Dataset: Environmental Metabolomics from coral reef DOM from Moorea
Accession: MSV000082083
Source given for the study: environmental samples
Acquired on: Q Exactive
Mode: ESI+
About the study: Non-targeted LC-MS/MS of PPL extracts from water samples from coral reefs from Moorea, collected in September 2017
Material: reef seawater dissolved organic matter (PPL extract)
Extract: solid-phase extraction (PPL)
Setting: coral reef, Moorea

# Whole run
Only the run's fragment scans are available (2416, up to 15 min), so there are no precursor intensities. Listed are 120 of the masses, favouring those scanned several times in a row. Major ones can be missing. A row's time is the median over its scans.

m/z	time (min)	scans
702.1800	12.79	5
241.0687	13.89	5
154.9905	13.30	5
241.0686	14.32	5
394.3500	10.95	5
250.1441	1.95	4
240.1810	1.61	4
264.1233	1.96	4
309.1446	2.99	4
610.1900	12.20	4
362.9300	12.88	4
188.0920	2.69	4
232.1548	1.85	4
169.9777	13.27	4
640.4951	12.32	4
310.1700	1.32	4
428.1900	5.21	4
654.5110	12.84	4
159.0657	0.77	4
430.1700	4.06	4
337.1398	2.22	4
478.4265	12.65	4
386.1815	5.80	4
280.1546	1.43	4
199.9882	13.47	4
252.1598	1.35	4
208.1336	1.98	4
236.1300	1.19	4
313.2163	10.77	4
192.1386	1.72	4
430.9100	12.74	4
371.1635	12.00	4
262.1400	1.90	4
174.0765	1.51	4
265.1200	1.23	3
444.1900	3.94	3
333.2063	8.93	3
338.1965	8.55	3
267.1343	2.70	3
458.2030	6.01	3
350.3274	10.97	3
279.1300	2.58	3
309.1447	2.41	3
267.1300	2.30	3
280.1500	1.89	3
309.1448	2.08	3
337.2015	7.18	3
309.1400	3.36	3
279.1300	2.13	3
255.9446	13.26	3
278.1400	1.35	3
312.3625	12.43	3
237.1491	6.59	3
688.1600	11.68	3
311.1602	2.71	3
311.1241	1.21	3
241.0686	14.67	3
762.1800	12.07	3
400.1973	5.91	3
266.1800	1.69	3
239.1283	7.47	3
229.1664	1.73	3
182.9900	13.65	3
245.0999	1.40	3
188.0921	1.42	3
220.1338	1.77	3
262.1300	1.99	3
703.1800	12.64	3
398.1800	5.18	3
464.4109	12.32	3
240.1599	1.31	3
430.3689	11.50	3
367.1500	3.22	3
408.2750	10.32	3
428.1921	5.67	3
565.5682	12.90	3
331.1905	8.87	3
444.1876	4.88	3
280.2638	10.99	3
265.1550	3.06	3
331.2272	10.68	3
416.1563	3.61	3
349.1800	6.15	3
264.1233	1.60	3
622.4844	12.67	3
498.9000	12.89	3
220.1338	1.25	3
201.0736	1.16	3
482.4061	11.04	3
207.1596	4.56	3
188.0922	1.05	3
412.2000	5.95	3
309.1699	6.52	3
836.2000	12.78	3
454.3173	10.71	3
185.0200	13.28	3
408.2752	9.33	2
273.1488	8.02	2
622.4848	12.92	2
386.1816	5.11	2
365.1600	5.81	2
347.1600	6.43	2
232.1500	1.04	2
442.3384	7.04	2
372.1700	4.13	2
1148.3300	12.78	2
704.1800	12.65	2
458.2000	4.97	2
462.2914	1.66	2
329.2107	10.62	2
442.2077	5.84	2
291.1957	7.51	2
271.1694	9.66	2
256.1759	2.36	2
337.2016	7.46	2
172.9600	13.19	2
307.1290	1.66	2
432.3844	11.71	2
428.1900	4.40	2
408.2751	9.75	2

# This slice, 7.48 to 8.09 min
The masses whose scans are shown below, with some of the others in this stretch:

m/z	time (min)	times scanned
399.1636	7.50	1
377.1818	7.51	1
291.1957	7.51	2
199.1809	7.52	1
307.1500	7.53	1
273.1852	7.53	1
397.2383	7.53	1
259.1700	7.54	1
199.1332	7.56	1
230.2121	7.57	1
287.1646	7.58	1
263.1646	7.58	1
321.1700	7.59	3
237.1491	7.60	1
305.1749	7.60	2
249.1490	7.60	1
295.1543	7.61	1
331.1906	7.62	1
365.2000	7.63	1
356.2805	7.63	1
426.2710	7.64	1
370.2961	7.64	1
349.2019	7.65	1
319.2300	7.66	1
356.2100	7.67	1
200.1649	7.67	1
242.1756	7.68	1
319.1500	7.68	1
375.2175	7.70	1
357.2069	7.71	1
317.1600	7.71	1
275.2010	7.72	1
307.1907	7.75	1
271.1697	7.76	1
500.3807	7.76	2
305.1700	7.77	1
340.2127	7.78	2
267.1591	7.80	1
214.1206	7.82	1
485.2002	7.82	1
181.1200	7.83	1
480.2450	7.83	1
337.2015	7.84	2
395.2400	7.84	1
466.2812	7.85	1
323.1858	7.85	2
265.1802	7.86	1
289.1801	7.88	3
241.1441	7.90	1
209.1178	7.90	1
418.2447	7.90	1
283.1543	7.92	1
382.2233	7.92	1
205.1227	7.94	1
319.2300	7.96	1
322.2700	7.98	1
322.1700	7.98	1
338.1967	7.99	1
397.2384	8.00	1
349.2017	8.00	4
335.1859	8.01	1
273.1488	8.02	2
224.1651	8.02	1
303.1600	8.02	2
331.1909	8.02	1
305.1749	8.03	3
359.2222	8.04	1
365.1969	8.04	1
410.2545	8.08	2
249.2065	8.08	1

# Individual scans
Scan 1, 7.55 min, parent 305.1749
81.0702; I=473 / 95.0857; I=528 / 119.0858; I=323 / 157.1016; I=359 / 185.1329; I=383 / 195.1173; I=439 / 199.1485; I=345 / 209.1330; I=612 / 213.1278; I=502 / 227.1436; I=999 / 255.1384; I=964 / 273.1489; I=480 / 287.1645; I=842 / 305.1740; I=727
Ion formula C18H25O4+; adduct and structure open. Estimated probability 1.00.
Peaks: 81.0702 C6H9+ | 95.0857 C7H11+ | 119.0858 C9H11+ (loss of C9H14O4) | 157.1016 C12H13+ (loss of C6H12O4) | 185.1329 C14H17+ (loss of C4H8O4) | 195.1173 C15H15+ | 199.1485 C15H19+ (loss of C3H6O4) | 209.1330 C16H17+ | 213.1278 C15H17O+ (loss of C3H8O3) | 227.1436 C16H19O+ (loss of C2H6O3) | 255.1384 C17H19O2+ | 273.1489 C17H21O3+ (loss of CH4O) | 287.1645 C18H23O3+ (loss of H2O) | 305.1740 C18H25O4+ precursor

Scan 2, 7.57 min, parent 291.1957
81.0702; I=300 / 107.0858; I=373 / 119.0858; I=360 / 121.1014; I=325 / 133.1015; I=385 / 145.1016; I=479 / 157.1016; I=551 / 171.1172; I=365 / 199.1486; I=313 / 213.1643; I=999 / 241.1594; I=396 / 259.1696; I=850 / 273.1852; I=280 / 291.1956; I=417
Ion formula C18H27O3+; adduct and structure open. Estimated probability 1.00.
Peaks: 81.0702 C6H9+ | 107.0858 C8H11+ (loss of C10H16O3) | 119.0858 C9H11+ (loss of C9H16O3) | 121.1014 C9H13+ (loss of C9H14O3) | 133.1015 C10H13+ (loss of C8H14O3) | 145.1016 C11H13+ (loss of C7H14O3) | 157.1016 C12H13+ (loss of C6H14O3) | 171.1172 C13H15+ (loss of C5H12O3) | 199.1486 C15H19+ (loss of C3H8O3) | 213.1643 C16H21+ (loss of C2H6O3) | 241.1594 C17H21O+ | 259.1696 C17H23O2+ (loss of CH4O) | 273.1852 C18H25O2+ (loss of H2O) | 291.1956 C18H27O3+ precursor

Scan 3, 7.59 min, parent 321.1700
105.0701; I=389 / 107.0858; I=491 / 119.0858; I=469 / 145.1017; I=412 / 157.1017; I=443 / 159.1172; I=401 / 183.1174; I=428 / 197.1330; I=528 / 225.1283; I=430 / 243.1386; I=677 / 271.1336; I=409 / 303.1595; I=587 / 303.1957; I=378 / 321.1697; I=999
Ion formula C18H25O5+; adduct and structure open. Estimated probability 1.00.
Peaks: 105.0701 C8H9+ | 107.0858 C8H11+ | 119.0858 C9H11+ | 145.1017 C11H13+ (loss of C7H12O5) | 157.1017 C12H13+ (loss of C6H12O5) | 159.1172 C12H15+ (loss of C6H10O5) | 183.1174 C14H15+ (loss of C4H10O5) | 197.1330 C15H17+ (loss of C3H8O5) | 225.1283 C16H17O+ | 243.1386 C16H19O2+ (loss of C2H6O3) | 271.1336 C17H19O3+ | 303.1595 C18H23O4+ (loss of H2O) | 321.1697 C18H25O5+ precursor

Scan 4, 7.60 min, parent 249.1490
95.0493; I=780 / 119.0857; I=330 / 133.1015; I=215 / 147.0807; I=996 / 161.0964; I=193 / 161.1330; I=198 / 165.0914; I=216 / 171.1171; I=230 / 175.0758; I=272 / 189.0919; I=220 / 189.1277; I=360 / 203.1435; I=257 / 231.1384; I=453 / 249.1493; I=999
Ion formula C15H21O3+; adduct and structure open. Estimated probability 1.00.
Peaks: 95.0493 C6H7O+ (loss of C9H14O2) | 119.0857 C9H11+ (loss of C6H10O3) | 133.1015 C10H13+ (loss of C5H8O3) | 147.0807 C10H11O+ (loss of C5H10O2) | 161.0964 C11H13O+ (loss of C4H8O2) | 161.1330 C12H17+ (loss of C3H4O3) | 165.0914 C10H13O2+ (loss of C5H8O) | 171.1171 C13H15+ (loss of C2H6O3) | 175.0758 C11H11O2+ (loss of C4H10O) | 189.0919 C12H13O2+ (loss of C3H8O) | 189.1277 C13H17O+ (loss of C2H4O2) | 203.1435 C14H19O+ (loss of CH2O2) | 231.1384 C15H19O2+ (loss of H2O) | 249.1493 C15H21O3+ precursor

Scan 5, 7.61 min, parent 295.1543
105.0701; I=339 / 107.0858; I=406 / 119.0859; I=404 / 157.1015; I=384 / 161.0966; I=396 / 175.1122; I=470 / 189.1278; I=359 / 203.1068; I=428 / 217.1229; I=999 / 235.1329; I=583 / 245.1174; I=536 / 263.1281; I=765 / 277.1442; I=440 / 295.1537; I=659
Ion formula C16H23O5+; adduct and structure open. Estimated probability 0.99.
Peaks: 105.0701 C8H9+ (loss of C8H14O5) | 107.0858 C8H11+ (loss of C8H12O5) | 119.0859 C9H11+ (loss of C7H12O5) | 157.1015 C12H13+ (loss of C4H10O5) | 161.0966 C11H13O+ (loss of C5H10O4) | 175.1122 C12H15O+ (loss of C4H8O4) | 189.1278 C13H17O+ (loss of C3H6O4) | 203.1068 C13H15O2+ (loss of C3H8O3) | 217.1229 C14H17O2+ (loss of C2H6O3) | 235.1329 C14H19O3+ (loss of C2H4O2) | 245.1174 C15H17O3+ | 263.1281 C15H19O4+ (loss of CH4O) | 277.1442 C16H21O4+ (loss of H2O) | 295.1537 C16H23O5+ precursor

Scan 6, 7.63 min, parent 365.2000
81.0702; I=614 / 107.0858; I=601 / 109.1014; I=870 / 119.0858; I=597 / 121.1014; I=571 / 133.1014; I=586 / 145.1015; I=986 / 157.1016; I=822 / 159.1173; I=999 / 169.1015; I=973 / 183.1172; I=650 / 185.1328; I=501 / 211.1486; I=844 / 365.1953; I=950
Probably not a sample metabolite as such: calcium adduct ion, CaC16H36NO3Cl+. A better scan would help confirm this. Estimated probability 0.69.

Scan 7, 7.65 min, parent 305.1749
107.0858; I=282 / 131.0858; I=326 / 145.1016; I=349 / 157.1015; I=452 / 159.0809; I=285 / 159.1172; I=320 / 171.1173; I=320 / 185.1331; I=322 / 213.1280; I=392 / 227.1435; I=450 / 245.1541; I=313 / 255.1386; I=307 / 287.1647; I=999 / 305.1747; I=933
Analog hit: parthenolide | C=C1C(=O)OC2C1CCC(C)=CCCC1(C)OC21 | [M+H]+ | delta +56.0262 | +C3H4O. Likely C18H24O4, observed as [M+H]+. The scaffold is a hypothesis.
Peaks: 107.0858 C8H11+ (loss of C10H14O4) | 131.0858 C10H11+ (loss of C8H14O4) | 145.1016 C11H13+ (loss of C7H12O4) | 157.1015 C12H13+ (loss of C6H12O4) | 159.1172 C12H15+ (loss of C6H10O4) | 171.1173 C13H15+ (loss of C5H10O4) | 185.1331 C14H17+ (loss of C4H8O4) | 213.1280 C15H17O+ (loss of C3H8O3) | 227.1435 C16H19O+ (loss of C2H6O3) | 245.1541 C16H21O2+ (loss of C2H4O2) | 287.1647 C18H23O3+ (loss of H2O) | 305.1747 C18H25O4+ precursor

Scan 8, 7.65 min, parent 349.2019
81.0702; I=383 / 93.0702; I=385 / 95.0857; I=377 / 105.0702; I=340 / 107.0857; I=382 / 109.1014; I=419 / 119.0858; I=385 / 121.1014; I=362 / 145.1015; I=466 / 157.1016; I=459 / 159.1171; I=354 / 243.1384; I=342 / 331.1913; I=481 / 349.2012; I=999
Ion formula C20H29O5+; adduct and structure open. Estimated probability 1.00.
Peaks: 81.0702 C6H9+ | 93.0702 C7H9+ | 95.0857 C7H11+ | 105.0702 C8H9+ | 107.0857 C8H11+ | 109.1014 C8H13+ | 119.0858 C9H11+ | 121.1014 C9H13+ | 145.1015 C11H13+ | 157.1016 C12H13+ (loss of C8H16O5) | 159.1171 C12H15+ (loss of C8H14O5) | 243.1384 C16H19O2+ (loss of C4H10O3) | 331.1913 C20H27O4+ (loss of H2O) | 349.2012 C20H29O5+ precursor

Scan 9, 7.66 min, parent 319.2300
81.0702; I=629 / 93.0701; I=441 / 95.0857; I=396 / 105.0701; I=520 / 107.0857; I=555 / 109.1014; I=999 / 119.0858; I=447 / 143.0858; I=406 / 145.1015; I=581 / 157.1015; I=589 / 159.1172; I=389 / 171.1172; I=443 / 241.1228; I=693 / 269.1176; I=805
Small ions: 119.0858 C9H11+, 109.1014 C8H13+, 107.0857 C8H11+, 105.0701 C8H9+, 95.0857 C7H11+, 93.0701 C7H9+, 81.0702 C6H9+.

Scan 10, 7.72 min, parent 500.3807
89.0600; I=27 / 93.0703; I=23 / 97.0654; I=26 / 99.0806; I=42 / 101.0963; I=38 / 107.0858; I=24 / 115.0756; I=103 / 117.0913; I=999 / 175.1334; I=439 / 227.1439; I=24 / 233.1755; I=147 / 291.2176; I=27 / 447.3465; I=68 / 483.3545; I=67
[M+NH4]+ of C24H50O9, probably PPG (8), CC(O)COC(C)COC(C)COC(C)COC(C)COC(C)COC(C)COC(C)CO. Estimated probability 0.75.
Structure candidates for C24H50O9 [M+NH4]+, most likely first: PPG (8), CC(O)COC(C)COC(C)COC(C)COC(C)COC(C)COC(C)COC(C)CO (0.75) | OCCCOCCCOCCCOCCCOCCCOCCCOCCCOCCCO (0.05) | CC(O)COC(C)COC(C)COC(C)COCC(C)OCC(C)OCC(C)OCC(C)O (0.04) | not listed (0.16)
Peaks: 99.0806 C6H11O+ | 115.0756 C6H11O2+ | 117.0913 C6H13O2+ | 175.1334 C9H19O3+ | 233.1755 C12H25O4+ | 483.3545 C24H51O9+ (loss of NH3)

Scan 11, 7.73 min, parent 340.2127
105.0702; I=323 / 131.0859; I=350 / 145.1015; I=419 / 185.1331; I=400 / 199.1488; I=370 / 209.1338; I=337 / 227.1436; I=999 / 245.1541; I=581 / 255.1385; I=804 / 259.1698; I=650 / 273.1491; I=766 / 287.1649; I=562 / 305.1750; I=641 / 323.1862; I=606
Likely formula C18H26O5 ([M+NH4]+, ion C18H30NO5+). Estimated probability 0.97.
Peaks: 105.0702 C8H9+ | 131.0859 C10H11+ | 145.1015 C11H13+ (loss of C7H17NO5) | 185.1331 C14H17+ | 199.1488 C15H19+ | 209.1338 C16H17+ | 227.1436 C16H19O+ | 245.1541 C16H21O2+ | 255.1385 C17H19O2+ | 259.1698 C17H23O2+ | 273.1491 C17H21O3+ | 287.1649 C18H23O3+ (loss of 2 H2O + NH3) | 305.1750 C18H25O4+ (loss of H2O + NH3) | 323.1862 C18H27O5+ (loss of NH3)

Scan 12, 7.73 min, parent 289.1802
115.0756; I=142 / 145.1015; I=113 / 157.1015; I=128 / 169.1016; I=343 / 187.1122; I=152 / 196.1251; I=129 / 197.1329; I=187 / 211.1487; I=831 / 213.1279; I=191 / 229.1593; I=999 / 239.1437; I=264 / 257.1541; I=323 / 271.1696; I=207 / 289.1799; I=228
Ion formula C18H25O3+; adduct and structure open. Estimated probability 1.00.
Peaks: 115.0756 C6H11O2+ (loss of C12H14O) | 145.1015 C11H13+ (loss of C7H12O3) | 157.1015 C12H13+ (loss of C6H12O3) | 169.1016 C13H13+ (loss of C5H12O3) | 187.1122 C13H15O+ (loss of C5H10O2) | 196.1251 C15H16+• | 197.1329 C15H17+ (loss of C3H8O3) | 211.1487 C16H19+ (loss of C2H6O3) | 213.1279 C15H17O+ (loss of C3H8O2) | 229.1593 C16H21O+ (loss of C2H4O2) | 239.1437 C17H19O+ | 257.1541 C17H21O2+ (loss of CH4O) | 271.1696 C18H23O2+ (loss of H2O) | 289.1799 C18H25O3+ precursor

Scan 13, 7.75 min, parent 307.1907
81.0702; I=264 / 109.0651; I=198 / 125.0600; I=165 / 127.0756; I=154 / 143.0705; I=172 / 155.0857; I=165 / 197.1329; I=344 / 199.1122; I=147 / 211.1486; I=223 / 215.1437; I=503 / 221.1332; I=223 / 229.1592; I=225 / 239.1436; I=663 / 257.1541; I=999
Ion formula C18H27O4+; adduct and structure open. Estimated probability 0.93.
Peaks: 81.0702 C6H9+ | 109.0651 C7H9O+ (loss of C11H18O3) | 125.0600 C7H9O2+ (loss of C11H18O2) | 127.0756 C7H11O2+ (loss of C11H16O2) | 143.0705 C7H11O3+ (loss of C11H16O) | 155.0857 C12H11+ | 197.1329 C15H17+ | 211.1486 C16H19+ | 215.1437 C15H19O+ (loss of C3H8O3) | 221.1332 C17H17+ | 229.1592 C16H21O+ (loss of C2H6O3) | 239.1436 C17H19O+ | 257.1541 C17H21O2+

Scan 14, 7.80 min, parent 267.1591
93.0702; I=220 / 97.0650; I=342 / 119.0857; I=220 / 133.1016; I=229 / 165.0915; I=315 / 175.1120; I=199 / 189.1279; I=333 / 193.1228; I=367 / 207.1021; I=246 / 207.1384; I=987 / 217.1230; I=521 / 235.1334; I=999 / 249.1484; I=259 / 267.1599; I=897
Ion formula C15H23O4+; adduct and structure open. Estimated probability 1.00.
Peaks: 93.0702 C7H9+ (loss of C8H14O4) | 97.0650 C6H9O+ (loss of C9H14O3) | 119.0857 C9H11+ (loss of C6H12O4) | 133.1016 C10H13+ (loss of C5H10O4) | 165.0915 C10H13O2+ (loss of C5H10O2) | 175.1120 C12H15O+ (loss of C3H8O3) | 189.1279 C13H17O+ (loss of C2H6O3) | 193.1228 C12H17O2+ (loss of C3H6O2) | 207.1021 C12H15O3+ (loss of C3H8O) | 207.1384 C13H19O2+ (loss of C2H4O2) | 217.1230 C14H17O2+ | 235.1334 C14H19O3+ (loss of CH4O) | 249.1484 C15H21O3+ (loss of H2O) | 267.1599 C15H23O4+ precursor

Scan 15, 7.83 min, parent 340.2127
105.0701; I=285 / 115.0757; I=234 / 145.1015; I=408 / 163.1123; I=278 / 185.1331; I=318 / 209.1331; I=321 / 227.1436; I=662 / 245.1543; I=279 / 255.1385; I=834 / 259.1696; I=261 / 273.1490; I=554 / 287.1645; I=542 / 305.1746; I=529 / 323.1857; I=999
Likely formula C18H26O5 ([M+NH4]+, ion C18H30NO5+). Estimated probability 0.97.
Peaks: 105.0701 C8H9+ | 115.0757 C6H11O2+ | 145.1015 C11H13+ (loss of C7H17NO5) | 163.1123 C11H15O+ (loss of C7H15NO4) | 185.1331 C14H17+ | 209.1331 C16H17+ | 227.1436 C16H19O+ | 245.1543 C16H21O2+ | 255.1385 C17H19O2+ | 259.1696 C17H23O2+ | 273.1490 C17H21O3+ | 287.1645 C18H23O3+ (loss of 2 H2O + NH3) | 305.1746 C18H25O4+ (loss of H2O + NH3) | 323.1857 C18H27O5+ (loss of NH3)

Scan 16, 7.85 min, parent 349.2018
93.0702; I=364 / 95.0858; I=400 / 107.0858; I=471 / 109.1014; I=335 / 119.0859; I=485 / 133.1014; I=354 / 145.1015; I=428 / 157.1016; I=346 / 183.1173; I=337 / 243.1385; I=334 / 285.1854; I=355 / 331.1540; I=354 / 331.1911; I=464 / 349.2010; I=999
Ion formula C20H29O5+; adduct and structure open. Estimated probability 1.00.
Peaks: 93.0702 C7H9+ | 95.0858 C7H11+ | 107.0858 C8H11+ | 109.1014 C8H13+ | 119.0859 C9H11+ | 133.1014 C10H13+ | 145.1015 C11H13+ | 157.1016 C12H13+ (loss of C8H16O5) | 183.1173 C14H15+ (loss of C6H14O5) | 243.1385 C16H19O2+ (loss of C4H10O3) | 285.1854 C19H25O2+ (loss of CH2O2 + H2O) | 331.1911 C20H27O4+ (loss of H2O) | 349.2010 C20H29O5+ precursor

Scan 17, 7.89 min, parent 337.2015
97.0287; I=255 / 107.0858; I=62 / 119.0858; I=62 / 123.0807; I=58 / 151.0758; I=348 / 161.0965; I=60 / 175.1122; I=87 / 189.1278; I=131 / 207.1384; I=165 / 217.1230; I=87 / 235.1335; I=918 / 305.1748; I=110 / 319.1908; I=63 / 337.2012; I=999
Ion formula C19H29O5+; adduct and structure open. Estimated probability 1.00.
Peaks: 97.0287 C5H5O2+ | 107.0858 C8H11+ | 119.0858 C9H11+ | 123.0807 C8H11O+ | 151.0758 C9H11O2+ (loss of C10H18O3) | 161.0965 C11H13O+ (loss of C8H16O4) | 175.1122 C12H15O+ (loss of C7H14O4) | 189.1278 C13H17O+ (loss of C6H12O4) | 207.1384 C13H19O2+ (loss of C6H10O3) | 217.1230 C14H17O2+ (loss of C5H12O3) | 235.1335 C14H19O3+ (loss of C5H10O2) | 305.1748 C18H25O4+ (loss of CH4O) | 319.1908 C19H27O4+ (loss of H2O) | 337.2012 C19H29O5+ precursor

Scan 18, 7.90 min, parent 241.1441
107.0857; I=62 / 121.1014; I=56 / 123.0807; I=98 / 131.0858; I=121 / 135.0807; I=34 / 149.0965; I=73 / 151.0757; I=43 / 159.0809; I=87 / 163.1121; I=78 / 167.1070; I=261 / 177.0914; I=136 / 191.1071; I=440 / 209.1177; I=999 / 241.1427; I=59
Likely formula C13H20O4 ([M+H]+, ion C13H21O4+). Estimated probability 0.99.
Peaks: 107.0857 C8H11+ (loss of C5H10O4) | 121.1014 C9H13+ (loss of C4H8O4) | 123.0807 C8H11O+ (loss of C5H10O3) | 131.0858 C10H11+ | 149.0965 C10H13O+ (loss of C3H8O3) | 151.0757 C9H11O2+ (loss of C4H10O2) | 159.0809 C11H11O+ | 163.1121 C11H15O+ (loss of C2H6O3) | 167.1070 C10H15O2+ (loss of C3H6O2) | 177.0914 C11H13O2+ | 191.1071 C12H15O2+ | 209.1177 C12H17O3+ (loss of CH4O) | 241.1427 C13H21O4+ precursor

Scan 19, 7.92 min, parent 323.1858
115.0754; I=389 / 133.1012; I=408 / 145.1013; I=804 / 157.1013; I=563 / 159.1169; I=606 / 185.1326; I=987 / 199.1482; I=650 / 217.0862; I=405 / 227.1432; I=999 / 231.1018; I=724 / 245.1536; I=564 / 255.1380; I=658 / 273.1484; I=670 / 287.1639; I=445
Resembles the [M+H]+ spectrum of a known compound (COC(=O)C1=CC(O)C23OC1CC2(C)CCC(C(C)C)O3, m/z 297.1697); the precursor differs by +C2H2. Ion C18H27O5+, neutral C18H26O5. The scaffold is a hypothesis.
Peaks: 133.1012 C10H13+ (loss of C8H14O5) | 145.1013 C11H13+ (loss of C7H14O5) | 157.1013 C12H13+ (loss of C6H14O5) | 159.1169 C12H15+ (loss of C6H12O5) | 185.1326 C14H17+ (loss of C4H10O5) | 199.1482 C15H19+ (loss of C3H8O5) | 227.1432 C16H19O+ | 245.1536 C16H21O2+ (loss of C2H6O3) | 255.1380 C17H19O2+ | 273.1484 C17H21O3+ | 287.1639 C18H23O3+ (loss of 2 H2O)

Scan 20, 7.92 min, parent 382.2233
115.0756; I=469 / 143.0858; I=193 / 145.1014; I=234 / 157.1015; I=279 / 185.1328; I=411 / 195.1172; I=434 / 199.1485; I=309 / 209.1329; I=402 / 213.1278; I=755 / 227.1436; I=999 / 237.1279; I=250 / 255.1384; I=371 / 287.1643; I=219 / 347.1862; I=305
Likely formula C20H28O6 ([M+NH4]+, ion C20H32NO6+). Estimated probability 0.98.
Peaks: 115.0756 C6H11O2+ | 143.0858 C11H11+ | 145.1014 C11H13+ | 157.1015 C12H13+ | 185.1328 C14H17+ (loss of C6H15NO6) | 195.1172 C15H15+ | 199.1485 C15H19+ (loss of C5H13NO6) | 209.1329 C16H17+ | 237.1279 C17H17O+ | 255.1384 C17H19O2+ | 287.1643 C18H23O3+ | 347.1862 C20H27O5+ (loss of H2O + NH3)

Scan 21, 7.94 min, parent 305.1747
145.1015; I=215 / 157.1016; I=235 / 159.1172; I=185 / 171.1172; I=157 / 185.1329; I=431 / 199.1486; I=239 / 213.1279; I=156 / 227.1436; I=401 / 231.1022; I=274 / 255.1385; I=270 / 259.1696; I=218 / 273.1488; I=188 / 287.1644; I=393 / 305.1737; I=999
Ion formula C18H25O4+; adduct and structure open. Estimated probability 1.00.
Peaks: 145.1015 C11H13+ (loss of C7H12O4) | 157.1016 C12H13+ (loss of C6H12O4) | 159.1172 C12H15+ (loss of C6H10O4) | 171.1172 C13H15+ (loss of C5H10O4) | 185.1329 C14H17+ (loss of C4H8O4) | 199.1486 C15H19+ (loss of C3H6O4) | 213.1279 C15H17O+ (loss of C3H8O3) | 227.1436 C16H19O+ (loss of C2H6O3) | 231.1022 C14H15O3+ (loss of C4H10O) | 255.1385 C17H19O2+ | 259.1696 C17H23O2+ (loss of CH2O2) | 273.1488 C17H21O3+ (loss of CH4O) | 287.1644 C18H23O3+ (loss of H2O) | 305.1737 C18H25O4+ precursor

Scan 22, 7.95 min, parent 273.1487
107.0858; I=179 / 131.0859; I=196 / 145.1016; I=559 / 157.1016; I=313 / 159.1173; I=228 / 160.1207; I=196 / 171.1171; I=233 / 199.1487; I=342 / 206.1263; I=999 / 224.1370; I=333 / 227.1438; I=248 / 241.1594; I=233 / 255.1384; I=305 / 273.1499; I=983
Ion formula C17H21O3+; adduct and structure open. Estimated probability 0.99.
Peaks: 107.0858 C8H11+ (loss of C9H10O3) | 131.0859 C10H11+ (loss of C7H10O3) | 145.1016 C11H13+ (loss of C6H8O3) | 157.1016 C12H13+ (loss of C5H8O3) | 159.1173 C12H15+ (loss of C5H6O3) | 171.1171 C13H15+ (loss of C4H6O3) | 199.1487 C15H19+ (loss of C2H2O3) | 227.1438 C16H19O+ (loss of CH2O2) | 255.1384 C17H19O2+ (loss of H2O) | 273.1499 C17H21O3+ precursor

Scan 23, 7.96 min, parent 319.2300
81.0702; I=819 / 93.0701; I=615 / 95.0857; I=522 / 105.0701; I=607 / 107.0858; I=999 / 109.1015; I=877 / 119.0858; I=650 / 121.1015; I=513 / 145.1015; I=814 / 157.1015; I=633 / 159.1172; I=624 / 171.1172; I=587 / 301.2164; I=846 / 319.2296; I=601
Small ions: 119.0858 C9H11+, 109.1015 C8H13+, 107.0858 C8H11+, 105.0701 C8H9+, 95.0857 C7H11+, 93.0701 C7H9+, 81.0702 C6H9+.

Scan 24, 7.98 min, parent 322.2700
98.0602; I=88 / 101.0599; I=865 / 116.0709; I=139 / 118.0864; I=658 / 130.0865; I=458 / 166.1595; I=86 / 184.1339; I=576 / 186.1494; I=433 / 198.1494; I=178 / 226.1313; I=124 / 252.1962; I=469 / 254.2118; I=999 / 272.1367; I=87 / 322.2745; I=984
Small ions: 130.0865 C6H12NO2+, 118.0864 C5H12NO2+, 116.0709 C5H10NO2+, 101.0599 C5H9O2+, 98.0602 C5H8NO+.

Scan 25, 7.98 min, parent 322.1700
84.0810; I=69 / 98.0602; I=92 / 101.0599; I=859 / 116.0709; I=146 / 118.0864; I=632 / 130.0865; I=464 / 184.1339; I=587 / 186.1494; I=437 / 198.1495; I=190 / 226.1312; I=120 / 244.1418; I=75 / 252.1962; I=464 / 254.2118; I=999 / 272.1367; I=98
Small ions: 130.0865 C6H12NO2+, 118.0864 C5H12NO2+, 116.0709 C5H10NO2+, 101.0599 C5H9O2+, 98.0602 C5H8NO+, 84.0810 C5H10N+.

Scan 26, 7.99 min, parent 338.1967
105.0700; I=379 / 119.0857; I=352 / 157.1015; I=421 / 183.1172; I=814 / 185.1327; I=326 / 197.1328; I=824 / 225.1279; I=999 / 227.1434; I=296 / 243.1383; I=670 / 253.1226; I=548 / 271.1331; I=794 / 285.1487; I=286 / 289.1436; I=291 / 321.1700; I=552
Likely formula C18H24O5 ([M+NH4]+, ion C18H28NO5+). Estimated probability 1.00.
Peaks: 105.0700 C8H9+ | 119.0857 C9H11+ | 157.1015 C12H13+ (loss of C6H15NO5) | 183.1172 C14H15+ | 185.1327 C14H17+ (loss of C4H11NO5) | 197.1328 C15H17+ | 225.1279 C16H17O+ | 227.1434 C16H19O+ | 243.1383 C16H19O2+ | 253.1226 C17H17O2+ | 271.1331 C17H19O3+ | 285.1487 C18H21O3+ (loss of 2 H2O + NH3) | 289.1436 C17H21O4+ | 321.1700 C18H25O5+ (loss of NH3)

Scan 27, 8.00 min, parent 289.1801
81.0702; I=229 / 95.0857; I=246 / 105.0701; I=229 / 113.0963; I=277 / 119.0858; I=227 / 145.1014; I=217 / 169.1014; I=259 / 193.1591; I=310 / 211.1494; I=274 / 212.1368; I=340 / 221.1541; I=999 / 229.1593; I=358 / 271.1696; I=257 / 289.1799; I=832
Ion formula C18H25O3+; adduct and structure open. Estimated probability 0.98.
Peaks: 81.0702 C6H9+ | 95.0857 C7H11+ (loss of C11H14O3) | 105.0701 C8H9+ (loss of C10H16O3) | 113.0963 C7H13O+ (loss of C11H12O2) | 119.0858 C9H11+ (loss of C9H14O3) | 145.1014 C11H13+ (loss of C7H12O3) | 169.1014 C13H13+ (loss of C5H12O3) | 193.1591 C13H21O+ (loss of C5H4O2) | 211.1494 C16H19+ (loss of C2H6O3) | 221.1541 C14H21O2+ (loss of C4H4O) | 229.1593 C16H21O+ (loss of C2H4O2) | 271.1696 C18H23O2+ (loss of H2O) | 289.1799 C18H25O3+ precursor

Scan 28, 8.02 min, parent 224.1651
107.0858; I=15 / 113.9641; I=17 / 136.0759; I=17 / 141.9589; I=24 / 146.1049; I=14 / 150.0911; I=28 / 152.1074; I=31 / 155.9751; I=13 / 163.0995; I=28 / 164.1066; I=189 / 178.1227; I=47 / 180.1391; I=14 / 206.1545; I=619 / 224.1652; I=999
Likely formula C13H21NO2 ([M+H]+, ion C13H22NO2+). Estimated probability 0.86.
Peaks: 150.0911 C9H12NO+ (loss of C4H10O) | 152.1074 C9H14NO+ (loss of C4H8O) | 164.1066 C10H14NO+ (loss of C3H8O) | 178.1227 C11H16NO+ (loss of C2H6O) | 206.1545 C13H20NO+ (loss of H2O) | 224.1652 C13H22NO2+ precursor

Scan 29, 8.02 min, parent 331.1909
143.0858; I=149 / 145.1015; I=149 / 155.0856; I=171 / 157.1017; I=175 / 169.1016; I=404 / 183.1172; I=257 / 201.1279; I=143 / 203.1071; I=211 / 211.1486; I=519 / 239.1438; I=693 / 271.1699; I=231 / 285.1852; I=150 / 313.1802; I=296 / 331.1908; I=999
Ion formula C20H27O4+; adduct and structure open. Estimated probability 1.00.
Peaks: 143.0858 C11H11+ (loss of C9H16O4) | 145.1015 C11H13+ (loss of C9H14O4) | 155.0856 C12H11+ (loss of C8H16O4) | 157.1017 C12H13+ (loss of C8H14O4) | 169.1016 C13H13+ (loss of C7H14O4) | 183.1172 C14H15+ (loss of C6H12O4) | 201.1279 C14H17O+ (loss of C6H10O3) | 203.1071 C13H15O2+ (loss of C7H12O2) | 211.1486 C16H19+ (loss of C4H8O4) | 239.1438 C17H19O+ (loss of C3H8O3) | 271.1699 C18H23O2+ (loss of C2H4O2) | 285.1852 C19H25O2+ (loss of CH2O2) | 313.1802 C20H25O3+ (loss of H2O) | 331.1908 C20H27O4+ precursor

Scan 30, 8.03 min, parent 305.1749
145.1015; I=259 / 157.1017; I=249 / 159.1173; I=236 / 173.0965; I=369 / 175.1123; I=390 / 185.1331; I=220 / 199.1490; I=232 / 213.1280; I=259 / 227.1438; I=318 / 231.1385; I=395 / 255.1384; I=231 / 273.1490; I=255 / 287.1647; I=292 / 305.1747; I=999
Ion formula C18H25O4+; adduct and structure open. Estimated probability 1.00.
Peaks: 145.1015 C11H13+ (loss of C7H12O4) | 157.1017 C12H13+ (loss of C6H12O4) | 159.1173 C12H15+ (loss of C6H10O4) | 173.0965 C12H13O+ (loss of C6H12O3) | 175.1123 C12H15O+ (loss of C6H10O3) | 185.1331 C14H17+ (loss of C4H8O4) | 199.1490 C15H19+ (loss of C3H6O4) | 213.1280 C15H17O+ (loss of C3H8O3) | 227.1438 C16H19O+ (loss of C2H6O3) | 231.1385 C15H19O2+ (loss of C3H6O2) | 255.1384 C17H19O2+ | 273.1490 C17H21O3+ (loss of CH4O) | 287.1647 C18H23O3+ (loss of H2O) | 305.1747 C18H25O4+ precursor

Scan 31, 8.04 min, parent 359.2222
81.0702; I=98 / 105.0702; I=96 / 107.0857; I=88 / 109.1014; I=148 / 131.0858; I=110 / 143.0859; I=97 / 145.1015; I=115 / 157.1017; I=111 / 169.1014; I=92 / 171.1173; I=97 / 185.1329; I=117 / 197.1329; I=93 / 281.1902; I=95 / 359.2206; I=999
Ion formula C22H31O4+; adduct and structure open. Estimated probability 1.00.
Peaks: 81.0702 C6H9+ | 105.0702 C8H9+ | 107.0857 C8H11+ | 109.1014 C8H13+ | 131.0858 C10H11+ | 143.0859 C11H11+ | 145.1015 C11H13+ | 157.1017 C12H13+ | 169.1014 C13H13+ (loss of C9H18O4) | 171.1173 C13H15+ (loss of C9H16O4) | 185.1329 C14H17+ (loss of C8H14O4) | 197.1329 C15H17+ (loss of C7H14O4) | 281.1902 C20H25O+ (loss of C2H6O3) | 359.2206 C22H31O4+ precursor

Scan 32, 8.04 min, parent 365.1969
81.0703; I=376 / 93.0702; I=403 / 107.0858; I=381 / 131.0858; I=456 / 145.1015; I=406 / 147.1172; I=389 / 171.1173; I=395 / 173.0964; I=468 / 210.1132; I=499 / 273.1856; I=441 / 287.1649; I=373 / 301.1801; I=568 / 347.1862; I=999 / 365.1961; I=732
Likely formula C20H28O6 ([M+H]+, ion C20H29O6+). Estimated probability 0.83.
Peaks: 81.0703 C6H9+ | 93.0702 C7H9+ | 107.0858 C8H11+ | 131.0858 C10H11+ | 145.1015 C11H13+ | 147.1172 C11H15+ | 171.1173 C13H15+ (loss of C7H14O6) | 173.0964 C12H13O+ (loss of C8H16O5) | 273.1856 C18H25O2+ (loss of C2H4O4) | 287.1649 C18H23O3+ (loss of C2H6O3) | 301.1801 C19H25O3+ (loss of CH2O2 + H2O) | 347.1862 C20H27O5+ (loss of H2O) | 365.1961 C20H29O6+ precursor

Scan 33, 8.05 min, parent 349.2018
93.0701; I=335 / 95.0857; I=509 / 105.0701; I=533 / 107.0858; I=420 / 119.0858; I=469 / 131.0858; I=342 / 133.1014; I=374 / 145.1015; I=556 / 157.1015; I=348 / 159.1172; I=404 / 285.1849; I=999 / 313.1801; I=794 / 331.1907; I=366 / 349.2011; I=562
Likely formula C20H28O5 ([M+H]+, ion C20H29O5+). Estimated probability 0.83.
Peaks: 93.0701 C7H9+ | 95.0857 C7H11+ | 105.0701 C8H9+ | 107.0858 C8H11+ | 119.0858 C9H11+ | 131.0858 C10H11+ | 133.1014 C10H13+ | 145.1015 C11H13+ | 157.1015 C12H13+ (loss of C8H16O5) | 159.1172 C12H15+ (loss of C8H14O5) | 285.1849 C19H25O2+ (loss of CH2O2 + H2O) | 313.1801 C20H25O3+ (loss of 2 H2O) | 331.1907 C20H27O4+ (loss of H2O) | 349.2011 C20H29O5+ precursor

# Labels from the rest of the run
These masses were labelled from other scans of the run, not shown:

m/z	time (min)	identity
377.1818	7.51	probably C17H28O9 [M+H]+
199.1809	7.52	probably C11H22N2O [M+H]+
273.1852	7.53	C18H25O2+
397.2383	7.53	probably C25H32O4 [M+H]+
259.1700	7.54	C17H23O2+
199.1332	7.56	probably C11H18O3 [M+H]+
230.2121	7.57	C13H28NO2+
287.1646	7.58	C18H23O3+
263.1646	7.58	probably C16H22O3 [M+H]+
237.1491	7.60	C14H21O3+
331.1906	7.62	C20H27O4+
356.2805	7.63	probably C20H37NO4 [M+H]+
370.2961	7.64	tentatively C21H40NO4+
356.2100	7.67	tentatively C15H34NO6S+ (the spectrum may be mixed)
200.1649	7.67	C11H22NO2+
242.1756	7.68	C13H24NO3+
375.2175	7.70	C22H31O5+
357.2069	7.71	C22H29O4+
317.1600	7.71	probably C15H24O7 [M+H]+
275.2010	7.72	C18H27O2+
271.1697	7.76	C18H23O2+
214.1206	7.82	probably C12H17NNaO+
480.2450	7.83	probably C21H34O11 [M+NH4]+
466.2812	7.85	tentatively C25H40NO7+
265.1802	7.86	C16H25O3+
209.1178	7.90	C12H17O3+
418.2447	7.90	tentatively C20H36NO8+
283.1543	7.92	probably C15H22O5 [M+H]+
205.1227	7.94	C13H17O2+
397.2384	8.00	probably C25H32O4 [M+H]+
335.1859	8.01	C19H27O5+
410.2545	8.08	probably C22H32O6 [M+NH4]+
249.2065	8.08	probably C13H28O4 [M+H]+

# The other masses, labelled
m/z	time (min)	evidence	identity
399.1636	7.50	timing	probably [M+Na]+ of the molecule that gives 377.1818 (C17H28O9)
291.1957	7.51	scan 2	C18H27O3+
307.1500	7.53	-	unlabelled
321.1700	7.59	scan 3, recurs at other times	C18H25O5+ (perhaps background, or a peak's tail)
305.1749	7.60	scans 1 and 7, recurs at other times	probably C18H24O4 [M+H]+ (perhaps background, or a peak's tail)
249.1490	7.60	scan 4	C15H21O3+
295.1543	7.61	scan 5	C16H23O5+
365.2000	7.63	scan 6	probably a calcium adduct ion
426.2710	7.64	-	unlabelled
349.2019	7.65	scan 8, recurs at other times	C20H29O5+ (perhaps background, or a peak's tail)
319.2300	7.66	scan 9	unlabelled
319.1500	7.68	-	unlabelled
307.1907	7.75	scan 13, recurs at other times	C18H27O4+ (perhaps background, or a peak's tail)
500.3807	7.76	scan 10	likely PPG (8), C24H50O9 [M+NH4]+, usually a lab contaminant
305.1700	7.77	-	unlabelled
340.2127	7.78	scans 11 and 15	probably C18H26O5 [M+NH4]+
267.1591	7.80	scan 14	C15H23O4+
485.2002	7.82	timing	probably [M+Na]+ of the molecule that gives 480.2450 (C21H34O11)
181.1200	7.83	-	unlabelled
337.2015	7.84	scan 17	C19H29O5+
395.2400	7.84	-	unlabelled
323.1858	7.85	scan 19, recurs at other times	probably C18H26O5 [M+H]+ (perhaps background, or a peak's tail)
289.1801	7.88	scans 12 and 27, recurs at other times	C18H25O3+ (perhaps background, or a peak's tail)
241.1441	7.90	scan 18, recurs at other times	probably C13H20O4 [M+H]+ (perhaps background, or a peak's tail)
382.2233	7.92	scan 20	probably C20H28O6 [M+NH4]+
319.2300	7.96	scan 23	unlabelled
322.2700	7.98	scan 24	unlabelled
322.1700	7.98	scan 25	unlabelled
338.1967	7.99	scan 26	probably C18H24O5 [M+NH4]+
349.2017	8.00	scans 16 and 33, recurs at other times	probably C20H28O5 [M+H]+ (perhaps background, or a peak's tail)
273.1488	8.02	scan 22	C17H21O3+
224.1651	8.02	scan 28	probably C13H21NO2 [M+H]+
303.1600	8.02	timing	probably [M+H-H2O]+ of the molecule that gives 338.1967 (C18H24O5)
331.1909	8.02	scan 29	C20H27O4+
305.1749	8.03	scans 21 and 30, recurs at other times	C18H25O4+ (perhaps background, or a peak's tail)
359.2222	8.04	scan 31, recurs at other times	C22H31O4+ (perhaps background, or a peak's tail)
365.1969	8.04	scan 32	probably C20H28O6 [M+H]+

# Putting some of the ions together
- At 7.51 min, 2 masses probably come from one molecule, C17H28O9: 377.1818 [M+H]+ and 399.1636 [M+Na]+.
- At 7.83 min, 2 masses probably come from one molecule, C21H34O11: 480.2450 [M+NH4]+ and 485.2002 [M+Na]+.
- At 7.99 min, 2 masses probably come from one molecule, C18H24O5: 338.1967 [M+NH4]+ and 303.1600 [M+H-H2O]+.